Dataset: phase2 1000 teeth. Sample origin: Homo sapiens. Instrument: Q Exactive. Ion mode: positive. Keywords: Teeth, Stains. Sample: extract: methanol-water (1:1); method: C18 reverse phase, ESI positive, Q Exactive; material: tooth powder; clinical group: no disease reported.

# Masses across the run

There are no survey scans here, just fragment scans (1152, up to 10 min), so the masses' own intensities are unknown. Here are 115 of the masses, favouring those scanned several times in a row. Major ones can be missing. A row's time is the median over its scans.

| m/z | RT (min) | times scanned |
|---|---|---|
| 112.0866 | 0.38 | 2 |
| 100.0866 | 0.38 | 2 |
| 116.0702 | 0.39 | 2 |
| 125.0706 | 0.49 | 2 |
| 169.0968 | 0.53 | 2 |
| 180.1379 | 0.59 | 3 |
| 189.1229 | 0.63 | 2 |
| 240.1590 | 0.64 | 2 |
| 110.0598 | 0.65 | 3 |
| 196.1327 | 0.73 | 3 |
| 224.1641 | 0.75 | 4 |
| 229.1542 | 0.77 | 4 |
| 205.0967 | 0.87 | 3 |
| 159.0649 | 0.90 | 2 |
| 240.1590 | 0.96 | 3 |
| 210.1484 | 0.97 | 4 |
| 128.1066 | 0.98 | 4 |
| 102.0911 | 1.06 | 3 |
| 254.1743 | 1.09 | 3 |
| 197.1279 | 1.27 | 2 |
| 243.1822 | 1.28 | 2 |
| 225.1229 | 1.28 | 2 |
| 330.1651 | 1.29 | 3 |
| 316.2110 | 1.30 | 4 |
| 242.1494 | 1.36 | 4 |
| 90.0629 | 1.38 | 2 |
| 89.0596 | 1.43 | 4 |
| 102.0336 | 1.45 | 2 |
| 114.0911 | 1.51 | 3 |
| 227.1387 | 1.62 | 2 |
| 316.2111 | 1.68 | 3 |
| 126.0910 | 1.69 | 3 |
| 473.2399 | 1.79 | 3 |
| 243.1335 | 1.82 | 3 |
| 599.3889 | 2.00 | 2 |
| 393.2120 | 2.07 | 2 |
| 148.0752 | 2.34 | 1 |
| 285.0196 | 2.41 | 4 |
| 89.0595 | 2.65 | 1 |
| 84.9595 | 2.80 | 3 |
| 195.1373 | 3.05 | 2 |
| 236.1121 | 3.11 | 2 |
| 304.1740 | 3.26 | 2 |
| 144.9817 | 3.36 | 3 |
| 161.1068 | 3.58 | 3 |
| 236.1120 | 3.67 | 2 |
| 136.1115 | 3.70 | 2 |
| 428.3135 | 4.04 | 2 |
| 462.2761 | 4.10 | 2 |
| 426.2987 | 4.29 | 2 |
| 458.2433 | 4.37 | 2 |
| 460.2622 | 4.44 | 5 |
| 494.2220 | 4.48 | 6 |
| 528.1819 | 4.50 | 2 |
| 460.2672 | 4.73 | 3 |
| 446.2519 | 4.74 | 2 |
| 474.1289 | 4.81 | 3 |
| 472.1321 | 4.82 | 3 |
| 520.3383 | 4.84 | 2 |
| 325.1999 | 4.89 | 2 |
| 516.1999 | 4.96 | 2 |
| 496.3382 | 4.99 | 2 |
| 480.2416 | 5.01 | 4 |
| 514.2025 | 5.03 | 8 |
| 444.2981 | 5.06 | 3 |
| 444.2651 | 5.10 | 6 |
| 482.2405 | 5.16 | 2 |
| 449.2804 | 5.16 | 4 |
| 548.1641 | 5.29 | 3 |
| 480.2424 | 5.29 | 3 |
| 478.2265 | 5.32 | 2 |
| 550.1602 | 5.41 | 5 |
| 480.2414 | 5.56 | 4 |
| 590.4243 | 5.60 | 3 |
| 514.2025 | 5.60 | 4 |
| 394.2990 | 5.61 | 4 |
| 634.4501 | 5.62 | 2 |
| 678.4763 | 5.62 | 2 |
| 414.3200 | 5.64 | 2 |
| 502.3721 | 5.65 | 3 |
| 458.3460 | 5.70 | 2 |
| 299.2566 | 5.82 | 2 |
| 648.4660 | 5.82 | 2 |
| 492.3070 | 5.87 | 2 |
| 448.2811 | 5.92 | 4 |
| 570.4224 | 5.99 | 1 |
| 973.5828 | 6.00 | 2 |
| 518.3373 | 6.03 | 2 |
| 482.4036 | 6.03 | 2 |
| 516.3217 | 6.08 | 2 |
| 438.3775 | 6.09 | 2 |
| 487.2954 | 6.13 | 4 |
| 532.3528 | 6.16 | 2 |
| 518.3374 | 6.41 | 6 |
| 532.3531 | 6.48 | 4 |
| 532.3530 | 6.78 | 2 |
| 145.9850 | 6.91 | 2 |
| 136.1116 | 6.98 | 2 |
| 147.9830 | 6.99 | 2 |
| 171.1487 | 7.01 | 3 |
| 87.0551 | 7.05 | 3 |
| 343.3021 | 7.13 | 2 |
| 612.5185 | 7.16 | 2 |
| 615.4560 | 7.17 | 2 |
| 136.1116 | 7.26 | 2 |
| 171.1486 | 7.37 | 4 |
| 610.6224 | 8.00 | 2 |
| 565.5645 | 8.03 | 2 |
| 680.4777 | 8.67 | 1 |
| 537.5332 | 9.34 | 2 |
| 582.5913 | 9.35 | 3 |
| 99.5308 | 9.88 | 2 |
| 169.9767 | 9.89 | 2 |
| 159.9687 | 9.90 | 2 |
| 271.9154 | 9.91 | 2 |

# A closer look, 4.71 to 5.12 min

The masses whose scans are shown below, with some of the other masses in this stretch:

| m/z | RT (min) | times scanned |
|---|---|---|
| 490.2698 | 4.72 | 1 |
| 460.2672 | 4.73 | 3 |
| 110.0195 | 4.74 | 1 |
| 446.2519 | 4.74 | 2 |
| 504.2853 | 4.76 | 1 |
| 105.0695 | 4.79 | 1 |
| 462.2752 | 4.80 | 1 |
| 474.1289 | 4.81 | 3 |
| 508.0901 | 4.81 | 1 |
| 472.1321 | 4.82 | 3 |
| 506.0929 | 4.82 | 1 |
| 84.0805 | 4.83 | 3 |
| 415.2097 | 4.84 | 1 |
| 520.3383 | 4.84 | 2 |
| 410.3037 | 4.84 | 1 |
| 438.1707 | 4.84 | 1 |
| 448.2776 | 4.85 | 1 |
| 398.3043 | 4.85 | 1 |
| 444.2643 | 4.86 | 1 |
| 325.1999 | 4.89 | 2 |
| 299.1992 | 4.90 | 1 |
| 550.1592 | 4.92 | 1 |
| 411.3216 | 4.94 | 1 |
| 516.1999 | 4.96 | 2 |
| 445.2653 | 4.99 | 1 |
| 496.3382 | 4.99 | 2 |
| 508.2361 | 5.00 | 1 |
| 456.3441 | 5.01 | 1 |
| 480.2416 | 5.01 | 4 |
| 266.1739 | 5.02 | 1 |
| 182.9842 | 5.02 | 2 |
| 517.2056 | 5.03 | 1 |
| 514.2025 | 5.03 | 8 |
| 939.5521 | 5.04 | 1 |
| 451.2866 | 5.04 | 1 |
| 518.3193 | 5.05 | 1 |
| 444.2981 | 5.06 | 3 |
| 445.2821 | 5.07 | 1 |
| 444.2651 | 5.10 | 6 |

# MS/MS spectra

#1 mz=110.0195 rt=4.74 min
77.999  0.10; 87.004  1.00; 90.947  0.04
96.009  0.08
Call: Likely inorganic or metal-containing ion. This scan alone may not settle the call.

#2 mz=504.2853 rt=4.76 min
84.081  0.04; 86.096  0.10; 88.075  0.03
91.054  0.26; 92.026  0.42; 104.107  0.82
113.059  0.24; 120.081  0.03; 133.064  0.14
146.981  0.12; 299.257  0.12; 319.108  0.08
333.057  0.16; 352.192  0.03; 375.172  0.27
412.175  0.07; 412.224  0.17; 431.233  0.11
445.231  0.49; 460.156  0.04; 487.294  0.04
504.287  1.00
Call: By mass alone: 113.059 C6H9O2+, 104.107 C5H14NO+, 91.054 C7H7+, 86.096 C5H12N+. Possible markers: 104.107 (choline), 91.054 (benzyl or tropylium).

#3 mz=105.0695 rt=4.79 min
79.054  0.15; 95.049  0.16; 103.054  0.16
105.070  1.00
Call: Ion formula C8H9+; adduct and structure open.

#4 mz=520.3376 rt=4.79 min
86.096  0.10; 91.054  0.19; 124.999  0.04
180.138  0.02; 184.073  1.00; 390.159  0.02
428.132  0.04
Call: Likely the lipid LPC 18:2 (C26H50NO7P, [M+H]+).
Annotated peaks: m/z 184.073 C5H15NO4P+ | m/z 124.999 C2H6O4P+ | m/z 91.054 C7H7+ | m/z 86.096 C5H12N+

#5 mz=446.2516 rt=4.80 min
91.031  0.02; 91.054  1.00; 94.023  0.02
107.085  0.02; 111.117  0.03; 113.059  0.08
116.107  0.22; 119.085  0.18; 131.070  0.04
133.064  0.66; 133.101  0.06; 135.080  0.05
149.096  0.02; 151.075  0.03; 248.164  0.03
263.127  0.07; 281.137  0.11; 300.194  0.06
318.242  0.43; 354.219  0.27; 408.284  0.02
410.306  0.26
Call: Ion formula C25H36NO6+; adduct and structure open. This scan alone may not settle the call.
Annotated peaks: m/z 354.219 C23H30O3+• | m/z 318.242 C20H32NO2+ | m/z 300.194 C19H26NO2+ | m/z 281.137 C15H21O5+ | m/z 263.127 C15H19O4+ | m/z 135.080 C9H11O+ | m/z 133.101 C10H13+ | m/z 133.064 C9H9O+ | m/z 119.085 C9H11+ | m/z 113.059 C6H9O2+ | m/z 91.054 C7H7+

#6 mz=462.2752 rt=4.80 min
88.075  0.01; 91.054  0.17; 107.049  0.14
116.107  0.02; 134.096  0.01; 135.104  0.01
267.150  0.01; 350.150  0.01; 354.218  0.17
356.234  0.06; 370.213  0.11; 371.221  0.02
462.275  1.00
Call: Candidate ion formulas, none certain: C26H41NO4P+ 0.37. By mass alone: 134.096 C9H12N+, 116.107 C6H14NO+, 107.049 C7H7O+, 91.054 C7H7+. Possible markers: 91.054 (benzyl or tropylium).

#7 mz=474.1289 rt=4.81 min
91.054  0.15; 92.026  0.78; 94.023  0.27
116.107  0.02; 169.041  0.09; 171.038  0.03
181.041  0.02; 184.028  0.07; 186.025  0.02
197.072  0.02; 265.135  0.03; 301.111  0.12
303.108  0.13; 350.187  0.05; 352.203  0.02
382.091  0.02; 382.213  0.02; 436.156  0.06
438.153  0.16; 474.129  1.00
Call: Neutral losses: HCl to 438.153. By mass alone: 91.054 C7H7+. Possible markers: 91.054 (benzyl or tropylium).

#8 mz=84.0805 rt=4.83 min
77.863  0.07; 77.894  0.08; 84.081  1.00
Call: Ion formula C5H10N+; adduct and structure open. This ion alone may not settle the call.

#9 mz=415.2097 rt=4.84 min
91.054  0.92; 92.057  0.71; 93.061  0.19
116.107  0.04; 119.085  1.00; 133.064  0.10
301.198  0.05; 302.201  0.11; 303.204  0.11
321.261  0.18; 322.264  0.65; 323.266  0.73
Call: Tentatively Dimethyldibenzylidene sorbitol, Cc1ccc(C2OC3COC(c4ccc(C)c(C)c4)OC3C(C(O)CO)O2)cc1C or a related isomer (C24H30O6, [M+H]+).

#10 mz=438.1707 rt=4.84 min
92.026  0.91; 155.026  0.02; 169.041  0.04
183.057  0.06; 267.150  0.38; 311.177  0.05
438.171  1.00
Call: Unassigned.

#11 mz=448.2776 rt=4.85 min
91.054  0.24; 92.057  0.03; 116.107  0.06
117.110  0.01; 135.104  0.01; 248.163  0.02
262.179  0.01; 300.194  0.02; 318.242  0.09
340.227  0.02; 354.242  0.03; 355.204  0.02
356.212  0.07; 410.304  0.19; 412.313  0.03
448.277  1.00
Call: By mass alone: 116.107 C6H14NO+, 91.054 C7H7+. Possible markers: 91.054 (benzyl or tropylium).

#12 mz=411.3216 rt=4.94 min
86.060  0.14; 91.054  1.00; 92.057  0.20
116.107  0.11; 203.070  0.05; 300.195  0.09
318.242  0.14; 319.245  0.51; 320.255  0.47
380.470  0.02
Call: Ion formula probably C23H43N2O4+. This scan alone may not settle the call.
Annotated peaks: m/z 318.242 C20H32NO2+ | m/z 203.070 C12H11O3+ | m/z 116.107 C6H14NO+ | m/z 91.054 C7H7+ | m/z 86.060 C4H8NO+

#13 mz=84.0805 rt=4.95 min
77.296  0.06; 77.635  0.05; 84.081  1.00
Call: Ion formula probably C5H10N+. This scan alone may not settle the call.

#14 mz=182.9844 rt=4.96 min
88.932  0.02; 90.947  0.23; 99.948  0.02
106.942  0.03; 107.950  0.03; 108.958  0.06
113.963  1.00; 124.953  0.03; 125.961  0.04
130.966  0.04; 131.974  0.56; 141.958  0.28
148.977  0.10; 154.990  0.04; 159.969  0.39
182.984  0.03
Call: Likely iron adduct ion: FeC5H7N2O2+.

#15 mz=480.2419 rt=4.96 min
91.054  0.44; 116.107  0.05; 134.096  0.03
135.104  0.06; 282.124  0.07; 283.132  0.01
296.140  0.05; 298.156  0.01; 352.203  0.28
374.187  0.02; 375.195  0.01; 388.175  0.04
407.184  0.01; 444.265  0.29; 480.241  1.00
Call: Neutral losses: HCl to 444.265. By mass alone: 134.096 C9H12N+, 116.107 C6H14NO+, 91.054 C7H7+. Possible markers: 91.054 (benzyl or tropylium).

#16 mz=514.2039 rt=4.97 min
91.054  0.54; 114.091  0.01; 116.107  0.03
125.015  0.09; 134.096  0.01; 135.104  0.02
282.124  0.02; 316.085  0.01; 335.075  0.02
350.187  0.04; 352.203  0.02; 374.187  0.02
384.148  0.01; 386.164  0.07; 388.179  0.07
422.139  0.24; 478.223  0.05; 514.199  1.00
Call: Candidate ion formulas, none certain: C20H37NO12P+ 0.12. By mass alone: 116.107 C6H14NO+, 91.054 C7H7+. Possible markers: 91.054 (benzyl or tropylium).

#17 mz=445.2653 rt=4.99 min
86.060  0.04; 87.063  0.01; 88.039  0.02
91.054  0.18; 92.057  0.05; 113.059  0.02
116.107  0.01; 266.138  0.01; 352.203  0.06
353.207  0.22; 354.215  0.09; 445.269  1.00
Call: Candidate ion formulas, none certain: C23H38N2NaO5+ 0.15. By mass alone: 116.107 C6H14NO+, 113.059 C6H9O2+, 91.054 C7H7+, 88.039 C3H6NO2+, 86.060 C4H8NO+. Possible markers: 91.054 (benzyl or tropylium).

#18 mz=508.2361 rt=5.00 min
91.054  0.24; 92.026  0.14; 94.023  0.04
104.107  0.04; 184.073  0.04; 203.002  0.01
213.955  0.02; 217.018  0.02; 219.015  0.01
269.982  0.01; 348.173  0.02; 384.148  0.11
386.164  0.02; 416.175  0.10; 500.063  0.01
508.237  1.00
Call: Candidate ion formulas, none certain: C26H40NO5P2+ 0.13. By mass alone: 104.107 C5H14NO+, 91.054 C7H7+. Possible markers: 104.107 (choline), 91.054 (benzyl or tropylium).

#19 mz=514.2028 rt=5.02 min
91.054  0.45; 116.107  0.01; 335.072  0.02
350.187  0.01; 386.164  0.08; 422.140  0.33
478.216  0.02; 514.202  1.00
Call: Candidate ion formulas, none certain: C20H37NO12P+ 0.65. Assuming C20H37NO12P+: assigned ions: 422.140 C13H29NO12P+, 335.072 C9H20O11P+, 91.054 C7H7+.

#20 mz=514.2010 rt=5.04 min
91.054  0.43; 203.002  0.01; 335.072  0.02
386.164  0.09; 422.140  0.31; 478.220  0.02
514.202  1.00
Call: Candidate ion formulas, none certain: C22H32N3O11+ 0.50. Top candidate: [M+H]+ of C22H31N3O11. Assuming C22H32N3O11+: fragments: 422.140 C15H24N3O11+, 386.164 C14H28NO11+, 335.072 C11H15N2O10+, 91.054 C7H7+.

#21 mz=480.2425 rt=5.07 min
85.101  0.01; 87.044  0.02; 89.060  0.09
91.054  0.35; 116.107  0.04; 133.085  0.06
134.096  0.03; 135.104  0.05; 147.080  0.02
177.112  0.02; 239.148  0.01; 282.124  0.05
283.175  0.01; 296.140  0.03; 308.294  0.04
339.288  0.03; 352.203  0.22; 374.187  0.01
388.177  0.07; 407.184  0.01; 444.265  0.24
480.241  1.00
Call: Ion formula probably C21H38NO11+. This spectrum alone may not be enough to confirm it.
Annotated peaks: m/z 480.241 C21H38NO11+ precursor | m/z 177.112 C8H17O4+ | m/z 147.080 C10H11O+ | m/z 133.085 C6H13O3+ | m/z 91.054 C7H7+ | m/z 89.060 C4H9O2+ | m/z 87.044 C4H7O2+

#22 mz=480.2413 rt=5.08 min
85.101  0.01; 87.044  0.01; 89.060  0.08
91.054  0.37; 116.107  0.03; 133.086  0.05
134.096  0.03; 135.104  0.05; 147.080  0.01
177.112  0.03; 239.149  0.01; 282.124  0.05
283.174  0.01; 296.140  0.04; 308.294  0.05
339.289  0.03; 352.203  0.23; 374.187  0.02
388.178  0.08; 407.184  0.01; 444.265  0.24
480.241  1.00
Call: Neutral losses: HCl to 444.265. By mass alone: 134.096 C9H12N+, 133.086 C6H13O3+, 116.107 C6H14NO+, 91.054 C7H7+, 89.060 C4H9O2+. Possible markers: 91.054 (benzyl or tropylium), 89.060 (polyethylene glycol unit).

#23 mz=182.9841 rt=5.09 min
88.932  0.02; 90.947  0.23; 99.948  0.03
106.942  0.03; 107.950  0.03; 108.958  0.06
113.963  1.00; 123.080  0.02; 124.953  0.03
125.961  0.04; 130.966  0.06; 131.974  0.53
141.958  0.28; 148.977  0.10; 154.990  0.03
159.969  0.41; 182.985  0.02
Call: Likely iron adduct ion: FeC5H7N2O2+.

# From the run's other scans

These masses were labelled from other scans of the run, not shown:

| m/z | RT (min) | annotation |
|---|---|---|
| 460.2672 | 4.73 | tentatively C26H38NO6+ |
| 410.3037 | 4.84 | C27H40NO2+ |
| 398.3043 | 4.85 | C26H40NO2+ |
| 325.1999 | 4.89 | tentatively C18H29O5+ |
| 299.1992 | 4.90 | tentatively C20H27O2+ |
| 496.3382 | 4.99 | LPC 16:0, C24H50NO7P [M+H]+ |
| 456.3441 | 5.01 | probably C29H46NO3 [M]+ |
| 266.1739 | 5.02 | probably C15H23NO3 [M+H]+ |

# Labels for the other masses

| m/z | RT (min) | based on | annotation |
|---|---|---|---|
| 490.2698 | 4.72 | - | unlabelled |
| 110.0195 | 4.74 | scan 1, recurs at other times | probably an inorganic or metal-containing ion (perhaps background, or a peak's tail) |
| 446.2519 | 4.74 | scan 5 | probably C25H36NO6+ |
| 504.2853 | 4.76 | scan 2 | unlabelled |
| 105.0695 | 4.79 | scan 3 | probably C8H9+ |
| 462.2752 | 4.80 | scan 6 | unlabelled |
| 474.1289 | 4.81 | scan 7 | unlabelled |
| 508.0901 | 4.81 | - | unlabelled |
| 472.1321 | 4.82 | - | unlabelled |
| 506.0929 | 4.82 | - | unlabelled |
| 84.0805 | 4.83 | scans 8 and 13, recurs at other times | probably C5H10N+ (perhaps background, or a peak's tail) |
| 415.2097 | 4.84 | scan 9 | tentatively Dimethyldibenzylidene sorbitol or an isomer, C24H30O6 [M+H]+ |
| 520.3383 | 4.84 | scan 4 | likely LPC 18:2, C26H50NO7P [M+H]+ |
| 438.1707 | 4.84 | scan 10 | unlabelled |
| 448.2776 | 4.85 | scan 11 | unlabelled |
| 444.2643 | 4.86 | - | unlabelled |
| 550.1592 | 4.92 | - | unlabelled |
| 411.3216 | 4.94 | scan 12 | tentatively C23H43N2O4+ |
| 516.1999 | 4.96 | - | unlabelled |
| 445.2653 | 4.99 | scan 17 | unlabelled |
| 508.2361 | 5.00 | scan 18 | unlabelled |
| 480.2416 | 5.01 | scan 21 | tentatively C21H38NO11+ |
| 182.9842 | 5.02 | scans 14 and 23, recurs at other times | probably an iron adduct ion (perhaps background, or a peak's tail) |
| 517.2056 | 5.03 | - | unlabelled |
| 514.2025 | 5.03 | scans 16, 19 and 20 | unlabelled |
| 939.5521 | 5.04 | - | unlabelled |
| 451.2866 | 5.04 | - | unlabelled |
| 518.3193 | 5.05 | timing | probably [M+Na]+ of the molecule that gives 496.3382 (LPC 16:0) |
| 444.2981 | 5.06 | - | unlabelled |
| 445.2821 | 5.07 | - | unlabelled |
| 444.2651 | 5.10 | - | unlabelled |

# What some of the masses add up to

- At 4.99 min, 2 masses probably come from one molecule, LPC 16:0 (C24H50NO7P): 496.3382 [M+H]+ and 518.3193 [M+Na]+.